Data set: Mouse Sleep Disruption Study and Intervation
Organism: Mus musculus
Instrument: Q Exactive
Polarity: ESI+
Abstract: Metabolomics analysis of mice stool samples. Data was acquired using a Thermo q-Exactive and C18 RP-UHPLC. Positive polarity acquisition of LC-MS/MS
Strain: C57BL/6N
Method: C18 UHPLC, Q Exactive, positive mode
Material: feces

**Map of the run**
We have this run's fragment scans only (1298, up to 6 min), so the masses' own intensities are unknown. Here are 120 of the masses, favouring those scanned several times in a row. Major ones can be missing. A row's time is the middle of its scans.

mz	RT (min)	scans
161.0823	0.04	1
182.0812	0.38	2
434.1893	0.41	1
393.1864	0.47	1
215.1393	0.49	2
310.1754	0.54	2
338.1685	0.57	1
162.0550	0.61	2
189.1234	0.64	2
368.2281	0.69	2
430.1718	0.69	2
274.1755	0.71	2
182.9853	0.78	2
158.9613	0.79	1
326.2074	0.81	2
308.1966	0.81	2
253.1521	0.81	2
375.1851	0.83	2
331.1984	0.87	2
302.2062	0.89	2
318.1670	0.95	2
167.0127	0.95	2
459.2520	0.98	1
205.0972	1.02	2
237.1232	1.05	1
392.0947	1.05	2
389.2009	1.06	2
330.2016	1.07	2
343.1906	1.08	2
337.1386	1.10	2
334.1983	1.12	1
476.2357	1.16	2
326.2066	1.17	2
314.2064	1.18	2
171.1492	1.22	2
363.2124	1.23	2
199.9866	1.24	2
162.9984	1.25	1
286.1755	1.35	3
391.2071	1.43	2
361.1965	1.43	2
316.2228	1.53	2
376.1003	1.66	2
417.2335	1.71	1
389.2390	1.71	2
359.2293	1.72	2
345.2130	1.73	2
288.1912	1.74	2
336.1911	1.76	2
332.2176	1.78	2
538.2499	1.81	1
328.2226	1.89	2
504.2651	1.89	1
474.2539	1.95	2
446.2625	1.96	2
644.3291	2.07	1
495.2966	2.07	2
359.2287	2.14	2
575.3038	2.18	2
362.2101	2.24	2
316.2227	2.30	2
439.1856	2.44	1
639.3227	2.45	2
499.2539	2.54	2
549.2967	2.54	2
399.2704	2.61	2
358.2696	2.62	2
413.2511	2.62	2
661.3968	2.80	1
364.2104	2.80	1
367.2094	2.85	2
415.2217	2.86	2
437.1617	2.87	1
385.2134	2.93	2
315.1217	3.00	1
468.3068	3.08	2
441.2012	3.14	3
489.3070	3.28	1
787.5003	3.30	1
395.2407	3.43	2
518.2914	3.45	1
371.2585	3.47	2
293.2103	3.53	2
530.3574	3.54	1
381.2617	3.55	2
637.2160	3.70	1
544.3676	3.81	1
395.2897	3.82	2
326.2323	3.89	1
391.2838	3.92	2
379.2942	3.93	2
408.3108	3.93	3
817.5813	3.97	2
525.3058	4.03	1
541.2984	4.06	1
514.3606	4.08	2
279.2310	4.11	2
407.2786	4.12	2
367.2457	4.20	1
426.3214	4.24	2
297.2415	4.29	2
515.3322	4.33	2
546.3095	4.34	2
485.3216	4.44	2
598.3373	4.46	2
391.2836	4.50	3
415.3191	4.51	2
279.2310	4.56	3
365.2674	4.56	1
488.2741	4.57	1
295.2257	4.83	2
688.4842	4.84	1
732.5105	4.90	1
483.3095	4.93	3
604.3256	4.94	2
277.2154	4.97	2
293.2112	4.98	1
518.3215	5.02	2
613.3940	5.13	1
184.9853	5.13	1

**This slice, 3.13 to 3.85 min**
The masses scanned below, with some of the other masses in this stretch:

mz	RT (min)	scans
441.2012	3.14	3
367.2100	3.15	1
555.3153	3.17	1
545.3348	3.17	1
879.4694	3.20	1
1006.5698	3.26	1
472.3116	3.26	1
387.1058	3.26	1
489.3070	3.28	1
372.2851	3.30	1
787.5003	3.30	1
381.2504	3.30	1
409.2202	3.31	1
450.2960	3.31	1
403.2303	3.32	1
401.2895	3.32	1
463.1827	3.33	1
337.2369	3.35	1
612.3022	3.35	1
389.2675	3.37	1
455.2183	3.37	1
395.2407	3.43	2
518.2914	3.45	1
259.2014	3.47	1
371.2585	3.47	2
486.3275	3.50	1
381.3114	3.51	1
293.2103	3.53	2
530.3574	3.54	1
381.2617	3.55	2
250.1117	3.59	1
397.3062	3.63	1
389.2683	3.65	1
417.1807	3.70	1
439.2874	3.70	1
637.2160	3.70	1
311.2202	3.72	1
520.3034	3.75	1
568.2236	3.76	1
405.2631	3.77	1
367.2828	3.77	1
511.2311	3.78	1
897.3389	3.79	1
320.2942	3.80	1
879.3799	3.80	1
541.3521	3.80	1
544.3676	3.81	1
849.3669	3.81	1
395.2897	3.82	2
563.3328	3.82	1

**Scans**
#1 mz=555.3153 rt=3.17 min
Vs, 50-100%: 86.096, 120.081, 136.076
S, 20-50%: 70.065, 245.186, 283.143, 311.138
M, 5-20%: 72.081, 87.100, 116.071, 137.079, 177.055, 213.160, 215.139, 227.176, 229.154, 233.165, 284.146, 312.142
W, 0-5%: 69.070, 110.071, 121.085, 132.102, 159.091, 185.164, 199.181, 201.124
Tentative composition C30H43N4O6+.
Assigned peaks: 311.138 = C18H19N2O3+; 283.143 = C17H19N2O2+; 245.186 = C12H25N2O3+; 233.165 = C14H21N2O+; 229.154 = C11H21N2O3+; 227.176 = C12H23N2O2+; 215.139 = C10H19N2O3+; 213.160 = C11H21N2O2+; 177.055 = C10H9O3+; 136.076 = C8H10NO+; 120.081 = C8H10N+; 116.071 = C5H10NO2+; 86.096 = C5H12N+; 72.081 = C4H10N+; 70.065 = C4H8N+

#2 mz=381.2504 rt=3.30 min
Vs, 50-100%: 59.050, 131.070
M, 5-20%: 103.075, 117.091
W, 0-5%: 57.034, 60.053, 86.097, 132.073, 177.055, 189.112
Ion C18H37O8+, likely [M+H]+ of C18H36O8; structure open. This scan alone may not settle the call.
Candidates for C18H36O8 [M+H]+, with the chance of each: 0.13 CC(O)COC(C)COC(C)COC(C)COC(C)COC(C)C(=O)O (in silico); 0.03 CC(O)COC(C)COC(C)COC(C)C(=O)OC(C)COC(C)CO; 0.84 not listed
Assigned peaks: 131.070 = C6H11O3+; 117.091 = C6H13O2+; 103.075 = C5H11O2+; 59.050 = C3H7O+

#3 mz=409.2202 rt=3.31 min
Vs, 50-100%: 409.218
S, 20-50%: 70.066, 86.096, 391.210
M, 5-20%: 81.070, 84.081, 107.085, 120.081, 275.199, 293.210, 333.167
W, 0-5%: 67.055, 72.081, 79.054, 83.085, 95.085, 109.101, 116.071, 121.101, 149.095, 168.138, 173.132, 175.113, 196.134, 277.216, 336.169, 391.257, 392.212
Precursor loses H2O to 391.210. Low-mass fragments fit 173.132 C13H17+, 121.101 C9H13+, 120.081 C8H10N+, 116.071 C5H10NO2+, 109.101 C8H13+, 107.085 C8H11+, 95.085 C7H11+, 86.096 C5H12N+, 84.081 C5H10N+, 83.085 C6H11+, 81.070 C6H9+, 79.054 C6H7+, 72.081 C4H10N+, 70.066 C4H8N+, 67.055 C5H7+. Often a marker: 120.081 (phenylalanine immonium), 86.096 (leucine or isoleucine immonium), 84.081 (lysine or pipecolate immonium); isomers are possible. Formula candidates: C21H30N4NaO3+ 0.08. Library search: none.

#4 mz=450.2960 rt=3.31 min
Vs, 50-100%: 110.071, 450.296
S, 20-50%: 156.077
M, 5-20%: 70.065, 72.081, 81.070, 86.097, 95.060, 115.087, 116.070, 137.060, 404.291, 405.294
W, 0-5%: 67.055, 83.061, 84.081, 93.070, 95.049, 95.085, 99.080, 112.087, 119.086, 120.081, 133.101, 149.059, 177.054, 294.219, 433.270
Tentative composition C24H40N3O5+.
Assigned peaks: 450.296 = C24H40N3O5+ (precursor); 404.291 = C23H38N3O3+; 156.077 = C6H10N3O2+; 137.060 = C8H9O2+; 133.101 = C10H13+; 120.081 = C8H10N+; 116.070 = C5H10NO2+; 115.087 = C5H11N2O+; 112.087 = C5H10N3+; 110.071 = C5H8N3+; 99.080 = C6H11O+; 95.085 = C7H11+; 95.060 = C5H7N2+; 93.070 = C7H9+; 86.097 = C5H12N+; 84.081 = C5H10N+; 81.070 = C6H9+; 72.081 = C4H10N+; 70.065 = C4H8N+

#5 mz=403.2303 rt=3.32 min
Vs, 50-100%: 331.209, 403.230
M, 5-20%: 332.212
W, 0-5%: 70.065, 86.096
Comes out with scan 2, and together they fit one molecule, C18H36O8, as [M+H]+ there and [M+Na]+ here. So this ion is probably C18H36NaO8+.
Candidates for C18H36O8 [M+Na]+, with the chance of each: 0.23 CC(O)COC(C)COC(C)COC(C)COC(C)COCCC(=O)O; 0.09 CCC(C)COCCOCCOCCOCCOCCOCCC(=O)O; 0.68 not listed
Assigned peaks: 403.230 = C18H36NaO8+ (precursor); 331.209 = C15H32NaO6+

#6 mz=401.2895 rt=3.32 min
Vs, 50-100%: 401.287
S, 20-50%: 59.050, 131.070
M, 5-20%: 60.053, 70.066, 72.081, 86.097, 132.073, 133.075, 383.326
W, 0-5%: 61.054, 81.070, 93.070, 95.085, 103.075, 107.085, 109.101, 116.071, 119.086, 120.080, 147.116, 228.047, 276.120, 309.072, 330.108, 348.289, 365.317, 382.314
Low-mass fragments fit 120.080 C8H10N+, 119.086 C9H11+, 116.071 C5H10NO2+, 109.101 C8H13+, 107.085 C8H11+, 95.085 C7H11+, 93.070 C7H9+, 86.097 C5H12N+, 81.070 C6H9+, 72.081 C4H10N+, 70.066 C4H8N+, 59.050 C3H7O+. Often a marker: 86.097 (leucine or isoleucine immonium), 70.066 (proline immonium); isomers are possible. No formula scored well. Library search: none.

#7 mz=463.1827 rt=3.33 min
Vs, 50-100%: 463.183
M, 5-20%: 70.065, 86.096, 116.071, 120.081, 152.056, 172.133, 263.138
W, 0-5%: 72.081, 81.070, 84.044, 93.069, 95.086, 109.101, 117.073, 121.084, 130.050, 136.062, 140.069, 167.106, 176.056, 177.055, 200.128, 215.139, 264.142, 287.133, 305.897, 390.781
[M+Na]+ of C24H28N2O6, probably Diferuloyl putrescine, COc1cc(C=CC(=O)NCCCCNC(=O)C=Cc2ccc(O)c(OC)c2)ccc1O. Likely class: Cinnamic acids and derivatives. This ion alone may not settle the call.
Assigned peaks: 463.183 = C24H28N2NaO6+ (precursor); 263.138 = C14H19N2O3+ (*NCCCCNC(=O)C=Cc1ccc(O)c(OC)c1); 215.139 = C10H19N2O3+; 200.128 = C10H18NO3+; 177.055 = C10H9O3+ feruloyl acylium; 176.056 = C6H10NO5+; 172.133 = C9H18NO2+; 167.106 = C10H15O2+; 152.056 = C4H10NO5+; 140.069 = C5H11NNaO2+; 130.050 = C5H8NO3+; 120.081 = C8H10N+; 116.071 = C5H10NO2+; 109.101 = C8H13+; 95.086 = C7H11+; 93.069 = C7H9+; 86.096 = C5H12N+; 84.044 = C4H6NO+; 81.070 = C6H9+; 72.081 = C4H10N+; 70.065 = C4H8N+

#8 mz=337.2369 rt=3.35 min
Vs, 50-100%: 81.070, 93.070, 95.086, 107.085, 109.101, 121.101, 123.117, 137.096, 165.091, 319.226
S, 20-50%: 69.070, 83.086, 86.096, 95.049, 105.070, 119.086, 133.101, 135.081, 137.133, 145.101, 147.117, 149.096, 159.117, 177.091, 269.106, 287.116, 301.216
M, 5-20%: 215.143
Precursor loses H2O to 319.226, 2 H2O to 301.216. Low-mass fragments fit 159.117 C12H15+, 147.117 C11H15+, 145.101 C11H13+, 137.133 C10H17+, 133.101 C10H13+, 123.117 C9H15+, 121.101 C9H13+, 119.086 C9H11+, 109.101 C8H13+, 107.085 C8H11+, 105.070 C8H9+, 95.086 C7H11+, 93.070 C7H9+, 86.096 C5H12N+, 83.086 C6H11+, 81.070 C6H9+, 69.070 C5H9+. Often a marker: 86.096 (leucine or isoleucine immonium); isomers are possible. No formula scored well. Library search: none.

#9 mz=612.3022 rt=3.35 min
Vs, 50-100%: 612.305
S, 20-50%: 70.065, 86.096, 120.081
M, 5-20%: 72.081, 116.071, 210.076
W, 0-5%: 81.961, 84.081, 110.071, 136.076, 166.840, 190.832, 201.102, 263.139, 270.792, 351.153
Ion C34H43N3NaO6+, likely [M+Na]+ of C34H43N3O6; structure open. This ion alone may not settle the call.
Assigned peaks: 612.305 = C34H43N3NaO6+ (precursor); 210.076 = C10H12NO4+; 201.102 = C12H13N2O+; 136.076 = C8H10NO+; 120.081 = C8H10N+; 116.071 = C5H10NO2+; 110.071 = C5H8N3+; 86.096 = C5H12N+; 84.081 = C5H10N+; 72.081 = C4H10N+; 70.065 = C4H8N+

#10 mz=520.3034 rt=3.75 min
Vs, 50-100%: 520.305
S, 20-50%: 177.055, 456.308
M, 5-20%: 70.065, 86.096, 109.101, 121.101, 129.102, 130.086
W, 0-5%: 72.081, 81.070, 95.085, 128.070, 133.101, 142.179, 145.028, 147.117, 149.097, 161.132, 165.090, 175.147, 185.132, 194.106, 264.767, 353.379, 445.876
Low-mass fragments fit 161.132 C12H17+, 149.097 C10H13O+, 147.117 C11H15+, 133.101 C10H13+, 121.101 C9H13+, 109.101 C8H13+, 95.085 C7H11+, 86.096 C5H12N+, 81.070 C6H9+, 72.081 C4H10N+, 70.065 C4H8N+. Often a marker: 86.096 (leucine or isoleucine immonium), 70.065 (proline immonium); isomers are possible. Formula candidates: C32H42NO5+ 0.16. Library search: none.

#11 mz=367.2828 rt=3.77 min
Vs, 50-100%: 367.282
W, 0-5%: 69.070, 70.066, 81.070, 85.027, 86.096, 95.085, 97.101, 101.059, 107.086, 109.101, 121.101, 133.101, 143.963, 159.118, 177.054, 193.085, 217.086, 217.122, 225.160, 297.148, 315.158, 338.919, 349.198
Low-mass fragments fit 159.118 C12H15+, 133.101 C10H13+, 121.101 C9H13+, 109.101 C8H13+, 107.086 C8H11+, 97.101 C7H13+, 95.085 C7H11+, 86.096 C5H12N+, 81.070 C6H9+, 70.066 C4H8N+, 69.070 C5H9+. Often a marker: 86.096 (leucine or isoleucine immonium), 70.066 (proline immonium); isomers are possible. No formula scored well. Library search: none.

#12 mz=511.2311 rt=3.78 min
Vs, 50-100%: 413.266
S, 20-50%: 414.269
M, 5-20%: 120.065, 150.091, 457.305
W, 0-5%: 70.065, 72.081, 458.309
Ion C24H40NaO8S+, likely [M+Na]+ of C24H40O8S; structure open. This scan alone may not settle the call.
Assigned peaks: 413.266 = C24H38NaO4+

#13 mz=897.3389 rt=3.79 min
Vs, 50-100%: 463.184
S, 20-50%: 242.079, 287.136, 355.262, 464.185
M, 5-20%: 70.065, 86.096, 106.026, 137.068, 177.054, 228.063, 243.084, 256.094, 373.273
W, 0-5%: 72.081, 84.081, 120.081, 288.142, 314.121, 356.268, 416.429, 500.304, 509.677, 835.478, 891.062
Low-mass fragments fit 86.096 C5H12N+, 70.065 C4H8N+. Often a marker: 70.065 (proline immonium); isomers are possible. No formula scored well. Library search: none.

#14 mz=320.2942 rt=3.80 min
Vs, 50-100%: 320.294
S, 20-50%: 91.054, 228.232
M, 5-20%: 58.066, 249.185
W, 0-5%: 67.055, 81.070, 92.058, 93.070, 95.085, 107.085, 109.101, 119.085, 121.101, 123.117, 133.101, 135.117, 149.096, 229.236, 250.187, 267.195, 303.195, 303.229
Ion C21H38NO+, likely [M]+ of C21H38NO; structure open. Likely class: Benzene and substituted derivatives.
Candidates for C21H38NO [M]+, with the chance of each: 0.49 benzyl-(12-hydroxydodecyl)-dimethylazanium, C[N+](C)(CCCCCCCCCCCCO)Cc1ccccc1; 0.08 benzyl-(11-hydroxydodecyl)-dimethylazanium, CC(O)CCCCCCCCCC[N+](C)(C)Cc1ccccc1; 0.05 benzyl-(2-hydroxydodecyl)-dimethylazanium, CCCCCCCCCCC(O)C[N+](C)(C)Cc1ccccc1; 0.38 not listed
Assigned peaks: 320.294 = C21H38NO+ (precursor); 228.232 = C14H30NO+; 135.117 = C10H15+; 121.101 = C9H13+; 109.101 = C8H13+; 107.085 = C8H11+; 95.085 = C7H11+; 93.070 = C7H9+; 91.054 = C7H7+; 81.070 = C6H9+; 58.066 = C3H8N+

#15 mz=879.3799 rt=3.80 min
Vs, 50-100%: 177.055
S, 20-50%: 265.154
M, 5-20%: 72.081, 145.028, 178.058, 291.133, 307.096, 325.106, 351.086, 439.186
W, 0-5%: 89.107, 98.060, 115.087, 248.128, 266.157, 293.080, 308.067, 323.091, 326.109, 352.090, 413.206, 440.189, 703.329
Tentative composition C48H55N4O12+.
Assigned peaks: 439.186 = C24H27N2O6+; 291.133 = C15H19N2O4+; 265.154 = C14H21N2O3+; 248.128 = C14H18NO3+; 177.055 = C10H9O3+; 145.028 = C9H5O2+; 115.087 = C5H11N2O+; 72.081 = C4H10N+

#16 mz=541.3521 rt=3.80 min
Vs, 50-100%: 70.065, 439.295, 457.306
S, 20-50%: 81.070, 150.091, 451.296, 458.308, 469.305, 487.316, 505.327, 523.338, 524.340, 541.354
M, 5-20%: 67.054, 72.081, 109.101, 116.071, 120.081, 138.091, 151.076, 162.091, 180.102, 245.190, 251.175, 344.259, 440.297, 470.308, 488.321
Low-mass fragments fit 120.081 C8H10N+, 116.071 C5H10NO2+, 109.101 C8H13+, 81.070 C6H9+, 72.081 C4H10N+, 70.065 C4H8N+, 67.054 C5H7+. Often a marker: 70.065 (proline immonium); isomers are possible. No formula scored well. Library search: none.

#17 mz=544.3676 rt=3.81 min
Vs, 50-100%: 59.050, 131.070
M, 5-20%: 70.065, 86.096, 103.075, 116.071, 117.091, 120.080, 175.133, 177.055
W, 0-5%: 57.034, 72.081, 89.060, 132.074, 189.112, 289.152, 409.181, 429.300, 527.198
Low-mass fragments fit 120.080 C8H10N+, 116.071 C5H10NO2+, 86.096 C5H12N+, 70.065 C4H8N+, 59.050 C3H7O+. No formula scored well. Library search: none.

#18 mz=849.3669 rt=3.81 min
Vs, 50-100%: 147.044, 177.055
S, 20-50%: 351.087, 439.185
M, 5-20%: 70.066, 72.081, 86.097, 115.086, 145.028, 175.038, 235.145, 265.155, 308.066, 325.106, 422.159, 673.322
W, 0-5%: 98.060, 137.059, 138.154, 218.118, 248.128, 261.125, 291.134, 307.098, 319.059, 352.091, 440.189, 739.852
Tentative composition C47H53N4O11+.
Assigned peaks: 422.159 = C24H24NO6+; 308.066 = C16H10N3O4+; 265.155 = C14H21N2O3+; 261.125 = C14H17N2O3+; 235.145 = C13H19N2O2+; 177.055 = C10H9O3+; 175.038 = C10H7O3+; 147.044 = C9H7O2+; 145.028 = C9H5O2+; 115.086 = C5H11N2O+; 86.097 = C5H12N+; 72.081 = C4H10N+; 70.066 = C4H8N+

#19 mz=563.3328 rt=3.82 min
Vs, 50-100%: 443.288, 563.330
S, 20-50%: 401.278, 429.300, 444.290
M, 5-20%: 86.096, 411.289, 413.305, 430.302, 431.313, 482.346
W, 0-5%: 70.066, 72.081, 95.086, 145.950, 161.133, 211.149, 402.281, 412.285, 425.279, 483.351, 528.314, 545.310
Precursor loses C6H10O5 to 401.278. Low-mass fragments fit 86.096 C5H12N+. No formula scored well. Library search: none.

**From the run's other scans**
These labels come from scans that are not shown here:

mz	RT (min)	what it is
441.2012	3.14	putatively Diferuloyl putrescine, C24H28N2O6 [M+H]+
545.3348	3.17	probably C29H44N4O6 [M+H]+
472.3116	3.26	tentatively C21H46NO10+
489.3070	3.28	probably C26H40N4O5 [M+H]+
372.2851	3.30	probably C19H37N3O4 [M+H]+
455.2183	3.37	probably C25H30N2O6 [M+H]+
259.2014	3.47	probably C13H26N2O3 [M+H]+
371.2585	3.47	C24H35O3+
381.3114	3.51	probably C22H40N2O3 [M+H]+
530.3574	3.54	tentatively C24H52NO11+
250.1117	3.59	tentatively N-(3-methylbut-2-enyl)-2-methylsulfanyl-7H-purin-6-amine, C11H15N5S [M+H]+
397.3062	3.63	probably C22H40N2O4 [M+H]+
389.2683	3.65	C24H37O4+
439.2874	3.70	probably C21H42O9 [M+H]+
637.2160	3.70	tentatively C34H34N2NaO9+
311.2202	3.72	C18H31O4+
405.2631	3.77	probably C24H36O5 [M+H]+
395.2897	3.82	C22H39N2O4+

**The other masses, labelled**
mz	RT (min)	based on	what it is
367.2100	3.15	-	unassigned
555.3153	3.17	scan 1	tentatively C30H43N4O6+
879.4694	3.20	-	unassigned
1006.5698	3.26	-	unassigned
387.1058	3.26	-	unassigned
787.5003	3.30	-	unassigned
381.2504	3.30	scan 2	probably C18H36O8 [M+H]+
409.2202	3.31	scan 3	unassigned
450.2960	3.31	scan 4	tentatively C24H40N3O5+
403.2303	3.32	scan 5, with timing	probably [M+Na]+ of the molecule that gives 381.2504 (C18H36O8)
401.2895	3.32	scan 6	unassigned
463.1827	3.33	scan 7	likely Diferuloyl putrescine, C24H28N2O6 [M+Na]+
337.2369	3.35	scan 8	unassigned
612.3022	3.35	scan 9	probably C34H43N3O6 [M+Na]+
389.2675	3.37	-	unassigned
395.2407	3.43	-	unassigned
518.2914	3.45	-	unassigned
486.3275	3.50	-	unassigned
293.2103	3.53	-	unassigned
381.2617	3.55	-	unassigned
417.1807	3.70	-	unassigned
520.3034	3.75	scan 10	unassigned
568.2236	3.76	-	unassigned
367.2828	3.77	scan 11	unassigned
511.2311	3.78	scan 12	probably C24H40O8S [M+Na]+
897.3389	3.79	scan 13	unassigned
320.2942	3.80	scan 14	probably C21H38NO [M]+
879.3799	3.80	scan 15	tentatively C48H55N4O12+
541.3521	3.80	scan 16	unassigned
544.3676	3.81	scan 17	unassigned
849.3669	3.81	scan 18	tentatively C47H53N4O11+
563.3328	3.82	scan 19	unassigned

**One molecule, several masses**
- At 3.30 min, 2 masses probably come from one molecule, C18H36O8: 381.2504 [M+H]+ and 403.2303 [M+Na]+.